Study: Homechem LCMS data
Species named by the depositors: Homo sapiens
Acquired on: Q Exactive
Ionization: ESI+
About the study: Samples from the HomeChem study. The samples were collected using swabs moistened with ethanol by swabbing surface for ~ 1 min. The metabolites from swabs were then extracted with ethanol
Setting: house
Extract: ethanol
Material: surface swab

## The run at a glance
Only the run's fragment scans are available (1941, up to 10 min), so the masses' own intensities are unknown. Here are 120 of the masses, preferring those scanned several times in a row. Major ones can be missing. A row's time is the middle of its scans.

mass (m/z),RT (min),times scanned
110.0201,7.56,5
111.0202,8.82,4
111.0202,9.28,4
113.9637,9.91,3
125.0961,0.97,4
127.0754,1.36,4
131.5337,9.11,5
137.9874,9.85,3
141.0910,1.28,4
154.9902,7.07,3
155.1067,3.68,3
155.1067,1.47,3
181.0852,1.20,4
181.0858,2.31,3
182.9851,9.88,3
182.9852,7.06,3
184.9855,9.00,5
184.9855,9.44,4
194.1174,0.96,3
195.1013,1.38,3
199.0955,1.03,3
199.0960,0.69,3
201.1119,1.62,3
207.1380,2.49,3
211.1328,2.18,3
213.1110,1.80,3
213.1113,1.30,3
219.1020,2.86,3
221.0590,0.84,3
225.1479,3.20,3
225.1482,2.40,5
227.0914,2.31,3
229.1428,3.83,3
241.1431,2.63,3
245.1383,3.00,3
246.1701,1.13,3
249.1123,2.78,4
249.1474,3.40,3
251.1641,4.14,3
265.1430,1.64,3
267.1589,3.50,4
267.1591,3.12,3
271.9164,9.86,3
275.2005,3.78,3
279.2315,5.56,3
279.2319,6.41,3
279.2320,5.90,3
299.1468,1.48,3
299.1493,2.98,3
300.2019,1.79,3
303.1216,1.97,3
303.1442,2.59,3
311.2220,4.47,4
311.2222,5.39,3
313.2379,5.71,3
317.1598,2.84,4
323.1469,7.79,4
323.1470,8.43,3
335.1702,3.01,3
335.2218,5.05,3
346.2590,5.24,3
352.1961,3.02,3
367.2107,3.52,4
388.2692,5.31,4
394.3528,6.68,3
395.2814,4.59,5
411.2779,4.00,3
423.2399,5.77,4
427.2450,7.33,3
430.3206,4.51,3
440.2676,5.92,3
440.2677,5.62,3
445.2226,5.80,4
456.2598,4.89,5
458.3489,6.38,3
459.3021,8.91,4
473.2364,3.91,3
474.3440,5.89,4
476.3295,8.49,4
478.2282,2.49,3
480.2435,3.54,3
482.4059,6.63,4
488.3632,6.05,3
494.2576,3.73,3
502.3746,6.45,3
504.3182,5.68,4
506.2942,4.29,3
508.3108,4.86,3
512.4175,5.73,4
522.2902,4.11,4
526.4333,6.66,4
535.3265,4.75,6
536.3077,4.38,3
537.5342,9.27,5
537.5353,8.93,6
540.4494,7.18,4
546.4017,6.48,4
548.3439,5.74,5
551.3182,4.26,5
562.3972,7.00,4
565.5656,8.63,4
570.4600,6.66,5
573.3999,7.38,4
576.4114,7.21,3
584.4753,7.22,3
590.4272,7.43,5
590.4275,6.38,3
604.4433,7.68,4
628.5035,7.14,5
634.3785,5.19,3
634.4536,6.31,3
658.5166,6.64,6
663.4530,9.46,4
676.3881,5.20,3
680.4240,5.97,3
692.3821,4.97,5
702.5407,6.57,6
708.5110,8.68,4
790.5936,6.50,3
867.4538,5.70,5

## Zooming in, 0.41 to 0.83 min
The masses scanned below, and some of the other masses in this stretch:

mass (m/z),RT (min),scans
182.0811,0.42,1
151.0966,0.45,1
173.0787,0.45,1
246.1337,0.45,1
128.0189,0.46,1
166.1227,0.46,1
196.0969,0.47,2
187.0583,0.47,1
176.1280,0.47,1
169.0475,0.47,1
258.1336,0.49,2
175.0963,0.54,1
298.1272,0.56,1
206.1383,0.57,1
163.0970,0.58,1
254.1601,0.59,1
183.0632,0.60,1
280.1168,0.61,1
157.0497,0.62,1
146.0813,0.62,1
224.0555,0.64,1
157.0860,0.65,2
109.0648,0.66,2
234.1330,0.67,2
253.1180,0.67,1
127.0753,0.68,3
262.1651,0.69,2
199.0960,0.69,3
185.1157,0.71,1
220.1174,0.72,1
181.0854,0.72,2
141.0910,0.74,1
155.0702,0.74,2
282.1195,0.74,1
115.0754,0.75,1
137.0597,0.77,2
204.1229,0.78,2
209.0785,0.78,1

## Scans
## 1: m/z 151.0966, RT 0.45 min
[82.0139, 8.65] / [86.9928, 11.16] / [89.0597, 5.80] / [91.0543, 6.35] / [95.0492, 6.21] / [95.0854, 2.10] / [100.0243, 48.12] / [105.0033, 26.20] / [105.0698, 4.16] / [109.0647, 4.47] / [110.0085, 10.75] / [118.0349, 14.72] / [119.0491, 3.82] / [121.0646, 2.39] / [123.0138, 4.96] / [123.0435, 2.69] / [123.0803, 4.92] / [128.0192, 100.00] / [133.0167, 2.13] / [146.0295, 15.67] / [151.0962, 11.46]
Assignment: Ion formula C6H15O4+; adduct and structure open. Some main peaks are unassigned, so the spectrum may be mixed.

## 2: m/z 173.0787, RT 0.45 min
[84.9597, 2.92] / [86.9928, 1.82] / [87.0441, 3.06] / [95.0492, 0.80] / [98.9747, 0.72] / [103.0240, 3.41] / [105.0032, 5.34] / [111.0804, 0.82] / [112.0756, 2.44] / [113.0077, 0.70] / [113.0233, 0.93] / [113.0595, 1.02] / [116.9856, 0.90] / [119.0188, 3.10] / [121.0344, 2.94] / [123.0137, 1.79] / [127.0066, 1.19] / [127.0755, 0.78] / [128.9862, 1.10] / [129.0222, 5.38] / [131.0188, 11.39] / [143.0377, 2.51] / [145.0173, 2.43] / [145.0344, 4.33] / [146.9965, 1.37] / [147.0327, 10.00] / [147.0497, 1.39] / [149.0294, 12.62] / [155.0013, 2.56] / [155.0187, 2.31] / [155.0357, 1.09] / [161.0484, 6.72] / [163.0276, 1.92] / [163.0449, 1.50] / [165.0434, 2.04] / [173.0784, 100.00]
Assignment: Ion formula C6H14NaO4+; adduct and structure open. Another ion of the same compound would help confirm this.

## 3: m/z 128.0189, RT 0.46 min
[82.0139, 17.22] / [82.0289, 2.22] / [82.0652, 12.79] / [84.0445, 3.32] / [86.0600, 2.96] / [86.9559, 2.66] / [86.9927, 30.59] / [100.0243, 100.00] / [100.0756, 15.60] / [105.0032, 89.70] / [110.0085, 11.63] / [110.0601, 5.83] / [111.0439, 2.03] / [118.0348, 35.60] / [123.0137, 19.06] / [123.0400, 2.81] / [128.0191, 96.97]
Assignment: Likely magnesium adduct ion: MgC3H6NO3+. Confidence 0.67.

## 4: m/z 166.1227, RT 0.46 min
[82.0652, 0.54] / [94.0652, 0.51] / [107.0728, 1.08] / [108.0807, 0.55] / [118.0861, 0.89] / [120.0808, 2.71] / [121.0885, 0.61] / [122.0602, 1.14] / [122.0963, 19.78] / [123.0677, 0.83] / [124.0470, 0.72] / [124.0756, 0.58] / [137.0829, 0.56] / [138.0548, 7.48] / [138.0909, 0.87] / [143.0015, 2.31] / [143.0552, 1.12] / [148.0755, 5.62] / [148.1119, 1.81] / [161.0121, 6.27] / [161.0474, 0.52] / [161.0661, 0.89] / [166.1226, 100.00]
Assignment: Ion formula C10H16NO+; adduct and structure open. Confidence 1.00.
Annotated peaks:
  m/z 120.0808 C8H10N+ loss of C2H6O
  m/z 122.0602 C7H8NO+ loss of C3H8
  m/z 122.0963 C8H12N+ loss of C2H4O
  m/z 138.0909 C8H12NO+ loss of C2H4
  m/z 148.1119 C10H14N+ loss of H2O
  m/z 166.1226 C10H16NO+ precursor

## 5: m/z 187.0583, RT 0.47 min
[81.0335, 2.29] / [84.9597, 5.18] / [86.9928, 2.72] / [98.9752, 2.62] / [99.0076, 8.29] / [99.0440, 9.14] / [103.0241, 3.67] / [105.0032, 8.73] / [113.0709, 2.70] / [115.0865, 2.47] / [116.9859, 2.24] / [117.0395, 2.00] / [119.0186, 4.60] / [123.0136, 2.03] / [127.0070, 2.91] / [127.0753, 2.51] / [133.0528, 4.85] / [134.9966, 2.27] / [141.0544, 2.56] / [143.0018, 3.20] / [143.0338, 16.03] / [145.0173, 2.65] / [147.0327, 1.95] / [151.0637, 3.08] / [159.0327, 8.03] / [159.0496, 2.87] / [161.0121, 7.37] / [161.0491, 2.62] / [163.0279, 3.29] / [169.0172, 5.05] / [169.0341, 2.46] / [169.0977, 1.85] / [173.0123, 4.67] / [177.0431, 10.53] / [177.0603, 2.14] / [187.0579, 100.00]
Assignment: Small ions: 143.0338 C6H7O4+, 141.0544 C7H9O3+, 127.0753 C7H11O2+, 113.0709 C5H9N2O+, 99.0440 C5H7O2+, 99.0076 C4H3O3+, 81.0335 C5H5O+. No formula scored well. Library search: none.

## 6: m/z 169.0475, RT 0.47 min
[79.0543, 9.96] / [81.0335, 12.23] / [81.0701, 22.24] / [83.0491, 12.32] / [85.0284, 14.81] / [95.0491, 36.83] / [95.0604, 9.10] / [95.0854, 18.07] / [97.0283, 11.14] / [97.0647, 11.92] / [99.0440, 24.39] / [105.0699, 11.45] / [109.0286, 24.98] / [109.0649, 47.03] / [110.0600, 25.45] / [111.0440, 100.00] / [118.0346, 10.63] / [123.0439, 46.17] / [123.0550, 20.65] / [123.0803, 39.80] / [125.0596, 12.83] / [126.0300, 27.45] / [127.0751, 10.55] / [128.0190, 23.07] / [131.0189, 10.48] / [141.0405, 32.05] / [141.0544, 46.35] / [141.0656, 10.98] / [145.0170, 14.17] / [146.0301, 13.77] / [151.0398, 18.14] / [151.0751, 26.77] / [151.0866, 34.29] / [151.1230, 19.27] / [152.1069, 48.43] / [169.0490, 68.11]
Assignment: Ion formula C6H10NaO4+; adduct and structure open. This scan alone may not settle the call.

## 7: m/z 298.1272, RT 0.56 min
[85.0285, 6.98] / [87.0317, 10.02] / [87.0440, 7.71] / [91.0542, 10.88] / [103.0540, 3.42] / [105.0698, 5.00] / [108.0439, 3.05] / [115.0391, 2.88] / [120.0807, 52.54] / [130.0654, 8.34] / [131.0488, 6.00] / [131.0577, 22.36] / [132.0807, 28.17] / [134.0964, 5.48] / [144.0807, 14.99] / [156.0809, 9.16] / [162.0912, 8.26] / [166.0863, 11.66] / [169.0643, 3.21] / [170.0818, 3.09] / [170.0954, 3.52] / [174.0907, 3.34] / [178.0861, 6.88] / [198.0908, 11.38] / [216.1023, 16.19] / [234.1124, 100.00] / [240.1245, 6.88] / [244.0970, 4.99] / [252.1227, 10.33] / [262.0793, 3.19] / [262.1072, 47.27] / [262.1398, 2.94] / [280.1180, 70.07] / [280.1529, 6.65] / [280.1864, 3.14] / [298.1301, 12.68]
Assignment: Ion C14H20NO6+, likely [M+H]+ of C14H19NO6; structure open. Confidence 0.97. Class: Carboxylic acids and derivatives.
Annotated peaks:
  m/z 85.0285 C4H5O2+
  m/z 87.0440 C4H7O2+
  m/z 91.0542 C7H7+
  m/z 105.0698 C8H9+
  m/z 120.0807 C8H10N+
  m/z 130.0654 C9H8N+
  m/z 131.0488 C9H7O+
  m/z 132.0807 C9H10N+
  m/z 134.0964 C9H12N+
  m/z 144.0807 C10H10N+
  m/z 156.0809 C11H10N+
  m/z 162.0912 C10H12NO+
  m/z 166.0863 C9H12NO2+
  m/z 178.0861 C10H12NO2+
  m/z 198.0908 C13H12NO+
  m/z 216.1023 C13H14NO2+
  m/z 234.1124 C13H16NO3+ loss of CH2O2 + H2O
  m/z 244.0970 C14H14NO3+ loss of 3 H2O
  m/z 252.1227 C13H18NO4+ loss of CH2O2
  m/z 262.1072 C14H16NO4+ loss of 2 H2O
  m/z 280.1180 C14H18NO5+ loss of H2O
  m/z 298.1301 C14H20NO6+ precursor
Candidates for C14H19NO6 [M+H]+, with the chance of each:
  O=C(O)C(Cc1ccccc1)NCC1(O)OCC(O)C1O 0.24
  O=C(O)C(Cc1ccccc1)NCC(=O)C(O)C(O)CO 0.19
  not listed 0.57

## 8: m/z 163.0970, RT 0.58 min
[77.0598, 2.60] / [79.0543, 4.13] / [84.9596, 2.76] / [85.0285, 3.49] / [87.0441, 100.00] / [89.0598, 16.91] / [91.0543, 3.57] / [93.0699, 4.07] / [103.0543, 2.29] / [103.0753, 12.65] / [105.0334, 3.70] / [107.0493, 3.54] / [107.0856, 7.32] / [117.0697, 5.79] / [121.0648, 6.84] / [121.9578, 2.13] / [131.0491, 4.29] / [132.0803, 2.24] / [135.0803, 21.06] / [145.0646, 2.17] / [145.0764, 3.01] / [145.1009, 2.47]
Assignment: Ion C7H15O4+, likely [M+H]+ of C7H14O4; structure open. Confidence 0.92.
Annotated peaks:
  m/z 79.0543 C6H7+
  m/z 87.0441 C4H7O2+ loss of C3H8O2
  m/z 89.0598 C4H9O2+ loss of C3H6O2
  m/z 103.0753 C5H11O2+ loss of C2H4O2

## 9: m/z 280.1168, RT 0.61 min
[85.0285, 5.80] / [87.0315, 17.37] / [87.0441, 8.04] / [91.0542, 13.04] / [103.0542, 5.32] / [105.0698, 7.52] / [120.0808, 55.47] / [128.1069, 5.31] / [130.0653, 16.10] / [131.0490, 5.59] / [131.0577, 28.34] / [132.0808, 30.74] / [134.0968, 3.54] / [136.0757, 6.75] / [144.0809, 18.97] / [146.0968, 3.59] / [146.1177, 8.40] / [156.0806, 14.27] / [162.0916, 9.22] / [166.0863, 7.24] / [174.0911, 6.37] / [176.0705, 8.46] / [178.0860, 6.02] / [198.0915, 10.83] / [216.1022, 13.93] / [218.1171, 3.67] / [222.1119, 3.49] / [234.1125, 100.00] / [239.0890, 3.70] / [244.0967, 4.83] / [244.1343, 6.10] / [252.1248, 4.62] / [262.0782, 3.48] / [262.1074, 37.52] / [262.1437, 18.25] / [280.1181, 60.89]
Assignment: Elutes with scan 7, and the two masses fit one molecule, C14H19NO6, as [M+H]+ there and [M+H-H2O]+ here. That would make the ion C14H18NO5+.
Annotated peaks:
  m/z 85.0285 C4H5O2+
  m/z 87.0441 C4H7O2+
  m/z 91.0542 C7H7+
  m/z 103.0542 C8H7+
  m/z 105.0698 C8H9+
  m/z 120.0808 C8H10N+
  m/z 128.1069 C7H14NO+
  m/z 130.0653 C9H8N+
  m/z 131.0490 C9H7O+
  m/z 132.0808 C9H10N+
  m/z 136.0757 C8H10NO+
  m/z 144.0809 C10H10N+
  m/z 156.0806 C11H10N+
  m/z 162.0916 C10H12NO+
  m/z 166.0863 C9H12NO2+
  m/z 174.0911 C11H12NO+
  m/z 176.0705 C10H10NO2+
  m/z 178.0860 C10H12NO2+
  m/z 198.0915 C13H12NO+
  m/z 216.1022 C13H14NO2+ loss of CH2O2 + H2O
  m/z 234.1125 C13H16NO3+ loss of CH2O2
  m/z 244.0967 C14H14NO3+ loss of 2 H2O
  m/z 262.1074 C14H16NO4+ loss of H2O
  m/z 280.1181 C14H18NO5+ precursor
Candidates for C14H19NO6 [M+H-H2O]+, with the chance of each:
  O=C(O)C(Cc1ccccc1)NCC(=O)C(O)C(O)CO 0.27
  O=C(O)C(Cc1ccccc1)NCC1(O)OCC(O)C1O 0.11
  not listed 0.62

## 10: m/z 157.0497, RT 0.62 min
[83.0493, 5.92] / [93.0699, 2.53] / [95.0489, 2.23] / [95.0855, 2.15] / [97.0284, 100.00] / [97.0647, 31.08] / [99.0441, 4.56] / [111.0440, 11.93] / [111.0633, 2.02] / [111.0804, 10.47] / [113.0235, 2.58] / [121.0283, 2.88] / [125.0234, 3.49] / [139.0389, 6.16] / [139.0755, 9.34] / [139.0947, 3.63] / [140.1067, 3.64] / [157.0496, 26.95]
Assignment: Ion C7H9O4+, likely [M+H]+ of C7H8O4; structure open. Confidence 0.86.
Annotated peaks:
  m/z 83.0493 C5H7O+ loss of C2H2O3
  m/z 97.0284 C5H5O2+ loss of C2H4O2
  m/z 99.0441 C5H7O2+ loss of C2H2O2
  m/z 111.0440 C6H7O2+ loss of CH2O2
  m/z 139.0389 C7H7O3+ loss of H2O
  m/z 157.0496 C7H9O4+ precursor

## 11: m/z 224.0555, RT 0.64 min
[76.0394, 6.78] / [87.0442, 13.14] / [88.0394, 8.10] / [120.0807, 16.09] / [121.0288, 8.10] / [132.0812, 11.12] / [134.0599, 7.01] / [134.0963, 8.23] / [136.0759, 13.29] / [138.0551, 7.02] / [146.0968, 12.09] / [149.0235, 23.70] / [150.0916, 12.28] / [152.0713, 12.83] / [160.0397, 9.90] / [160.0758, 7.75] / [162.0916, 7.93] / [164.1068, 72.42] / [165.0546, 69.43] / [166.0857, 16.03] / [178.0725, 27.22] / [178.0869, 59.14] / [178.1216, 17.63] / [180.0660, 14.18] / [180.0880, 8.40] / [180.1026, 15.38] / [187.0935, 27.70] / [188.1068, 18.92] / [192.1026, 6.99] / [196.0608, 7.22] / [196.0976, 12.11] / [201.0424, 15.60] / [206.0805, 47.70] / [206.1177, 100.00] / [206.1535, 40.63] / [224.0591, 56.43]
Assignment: Losses from the precursor: CO2 to 180.0660, C2H5NO2 to 149.0235. Small ions: 138.0551 C7H8NO2+, 136.0759 C8H10NO+, 120.0807 C8H10N+, 88.0394 C3H6NO2+, 87.0442 C4H7O2+, 76.0394 C2H6NO2+. Often a marker: 120.0807 (phenylalanine immonium); isomers are possible. No formula scored well. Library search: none.

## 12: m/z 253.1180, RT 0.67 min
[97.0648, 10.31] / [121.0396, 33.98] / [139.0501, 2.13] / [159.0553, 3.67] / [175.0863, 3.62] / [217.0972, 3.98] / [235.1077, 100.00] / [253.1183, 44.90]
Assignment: Ion C12H17N2O4+, likely [M+H]+ of C12H16N2O4; structure open. Confidence 0.74.
Annotated peaks:
  m/z 97.0648 C6H9O+
  m/z 121.0396 C6H5N2O+
  m/z 235.1077 C12H15N2O3+ loss of H2O
  m/z 253.1183 C12H17N2O4+ precursor

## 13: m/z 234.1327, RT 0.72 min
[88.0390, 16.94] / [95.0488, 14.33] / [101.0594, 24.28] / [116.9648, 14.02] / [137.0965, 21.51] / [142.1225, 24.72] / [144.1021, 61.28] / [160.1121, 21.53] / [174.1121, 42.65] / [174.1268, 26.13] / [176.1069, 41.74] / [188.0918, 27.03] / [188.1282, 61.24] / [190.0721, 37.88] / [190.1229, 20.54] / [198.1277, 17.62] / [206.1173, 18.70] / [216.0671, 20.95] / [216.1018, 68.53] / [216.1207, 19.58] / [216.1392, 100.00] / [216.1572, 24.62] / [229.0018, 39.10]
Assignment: Ion formula probably C10H20NO5+. This scan alone may not settle the call.

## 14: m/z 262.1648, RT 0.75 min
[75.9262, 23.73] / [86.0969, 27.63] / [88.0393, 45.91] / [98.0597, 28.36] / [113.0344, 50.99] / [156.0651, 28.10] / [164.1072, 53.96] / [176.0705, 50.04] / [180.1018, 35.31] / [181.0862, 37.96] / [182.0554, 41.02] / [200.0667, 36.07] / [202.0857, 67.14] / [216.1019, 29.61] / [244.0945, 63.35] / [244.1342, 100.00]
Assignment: Ion formula probably C12H24NO5+. This scan alone may not settle the call.

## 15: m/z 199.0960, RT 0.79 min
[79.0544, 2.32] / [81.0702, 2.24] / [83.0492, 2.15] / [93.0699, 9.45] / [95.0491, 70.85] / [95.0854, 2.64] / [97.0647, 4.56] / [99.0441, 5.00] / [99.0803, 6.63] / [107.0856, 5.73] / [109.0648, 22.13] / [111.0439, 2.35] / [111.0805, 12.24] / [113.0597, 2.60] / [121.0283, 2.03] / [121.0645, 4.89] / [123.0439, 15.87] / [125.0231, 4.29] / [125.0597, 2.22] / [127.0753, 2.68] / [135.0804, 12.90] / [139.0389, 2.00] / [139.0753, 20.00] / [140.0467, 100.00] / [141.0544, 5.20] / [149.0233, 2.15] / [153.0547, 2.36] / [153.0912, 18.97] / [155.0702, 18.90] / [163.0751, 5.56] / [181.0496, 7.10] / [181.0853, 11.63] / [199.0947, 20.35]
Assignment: Ion C10H15O4+, likely [M+H]+ of C10H14O4; structure open. This scan alone may not settle the call. Confidence 0.76.
Annotated peaks:
  m/z 93.0699 C7H9+
  m/z 95.0491 C6H7O+
  m/z 97.0647 C6H9O+
  m/z 99.0441 C5H7O2+
  m/z 99.0803 C6H11O+
  m/z 107.0856 C8H11+ loss of C2H4O4
  m/z 109.0648 C7H9O+ loss of C3H6O3
  m/z 111.0805 C7H11O+ loss of C3H4O3
  m/z 121.0645 C8H9O+ loss of C2H6O3
  m/z 123.0439 C7H7O2+ loss of C3H8O2
  m/z 125.0231 C6H5O3+ loss of C4H10O
  m/z 139.0753 C8H11O2+ loss of C2H4O2
  m/z 140.0467 C7H8O3+•
  m/z 141.0544 C7H9O3+ loss of C3H6O
  m/z 153.0912 C9H13O2+ loss of CH2O2
  m/z 155.0702 C8H11O3+ loss of C2H4O
  m/z 163.0751 C10H11O2+ loss of 2 H2O
  m/z 181.0853 C10H13O3+ loss of H2O
  m/z 199.0947 C10H15O4+ precursor

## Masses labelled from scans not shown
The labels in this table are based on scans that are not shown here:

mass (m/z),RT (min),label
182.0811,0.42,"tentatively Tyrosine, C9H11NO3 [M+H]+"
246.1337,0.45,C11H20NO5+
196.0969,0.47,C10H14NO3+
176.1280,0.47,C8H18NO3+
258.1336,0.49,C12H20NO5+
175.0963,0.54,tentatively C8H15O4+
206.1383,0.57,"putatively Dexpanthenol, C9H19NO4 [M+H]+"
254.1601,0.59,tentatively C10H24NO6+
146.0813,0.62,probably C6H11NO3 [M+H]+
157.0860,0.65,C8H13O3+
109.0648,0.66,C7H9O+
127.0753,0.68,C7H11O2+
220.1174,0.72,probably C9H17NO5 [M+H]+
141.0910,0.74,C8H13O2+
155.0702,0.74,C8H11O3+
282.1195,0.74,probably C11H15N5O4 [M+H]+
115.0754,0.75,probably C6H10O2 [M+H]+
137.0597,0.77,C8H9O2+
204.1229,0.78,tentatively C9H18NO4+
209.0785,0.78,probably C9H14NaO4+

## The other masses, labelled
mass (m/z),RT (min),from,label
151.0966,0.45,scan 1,probably C6H15O4+ (the spectrum may be mixed)
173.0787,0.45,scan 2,probably C6H14NaO4+
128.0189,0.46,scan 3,probably a magnesium adduct ion
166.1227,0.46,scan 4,C10H16NO+
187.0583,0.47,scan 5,unlabelled
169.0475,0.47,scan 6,probably C6H10NaO4+
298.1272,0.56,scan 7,probably C14H19NO6 [M+H]+
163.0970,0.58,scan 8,probably C7H14O4 [M+H]+
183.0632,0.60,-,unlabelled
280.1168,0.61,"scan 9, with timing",probably [M+H-H2O]+ of the molecule that gives 298.1272 (C14H19NO6)
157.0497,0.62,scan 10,probably C7H8O4 [M+H]+
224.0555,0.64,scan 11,unlabelled
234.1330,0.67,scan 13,tentatively C10H20NO5+
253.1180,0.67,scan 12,probably C12H16N2O4 [M+H]+
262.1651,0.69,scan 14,tentatively C12H24NO5+
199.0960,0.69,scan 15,probably C10H14O4 [M+H]+
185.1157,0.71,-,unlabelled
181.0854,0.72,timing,probably [M+H-H2O]+ of the molecule that gives 199.0960 (C10H14O4)

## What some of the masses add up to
- At 0.56 min, 2 masses probably come from one molecule, C14H19NO6: 298.1272 [M+H]+ and 280.1168 [M+H-H2O]+.
- At 0.69 min, 2 masses probably come from one molecule, C10H14O4: 199.0960 [M+H]+ and 181.0854 [M+H-H2O]+.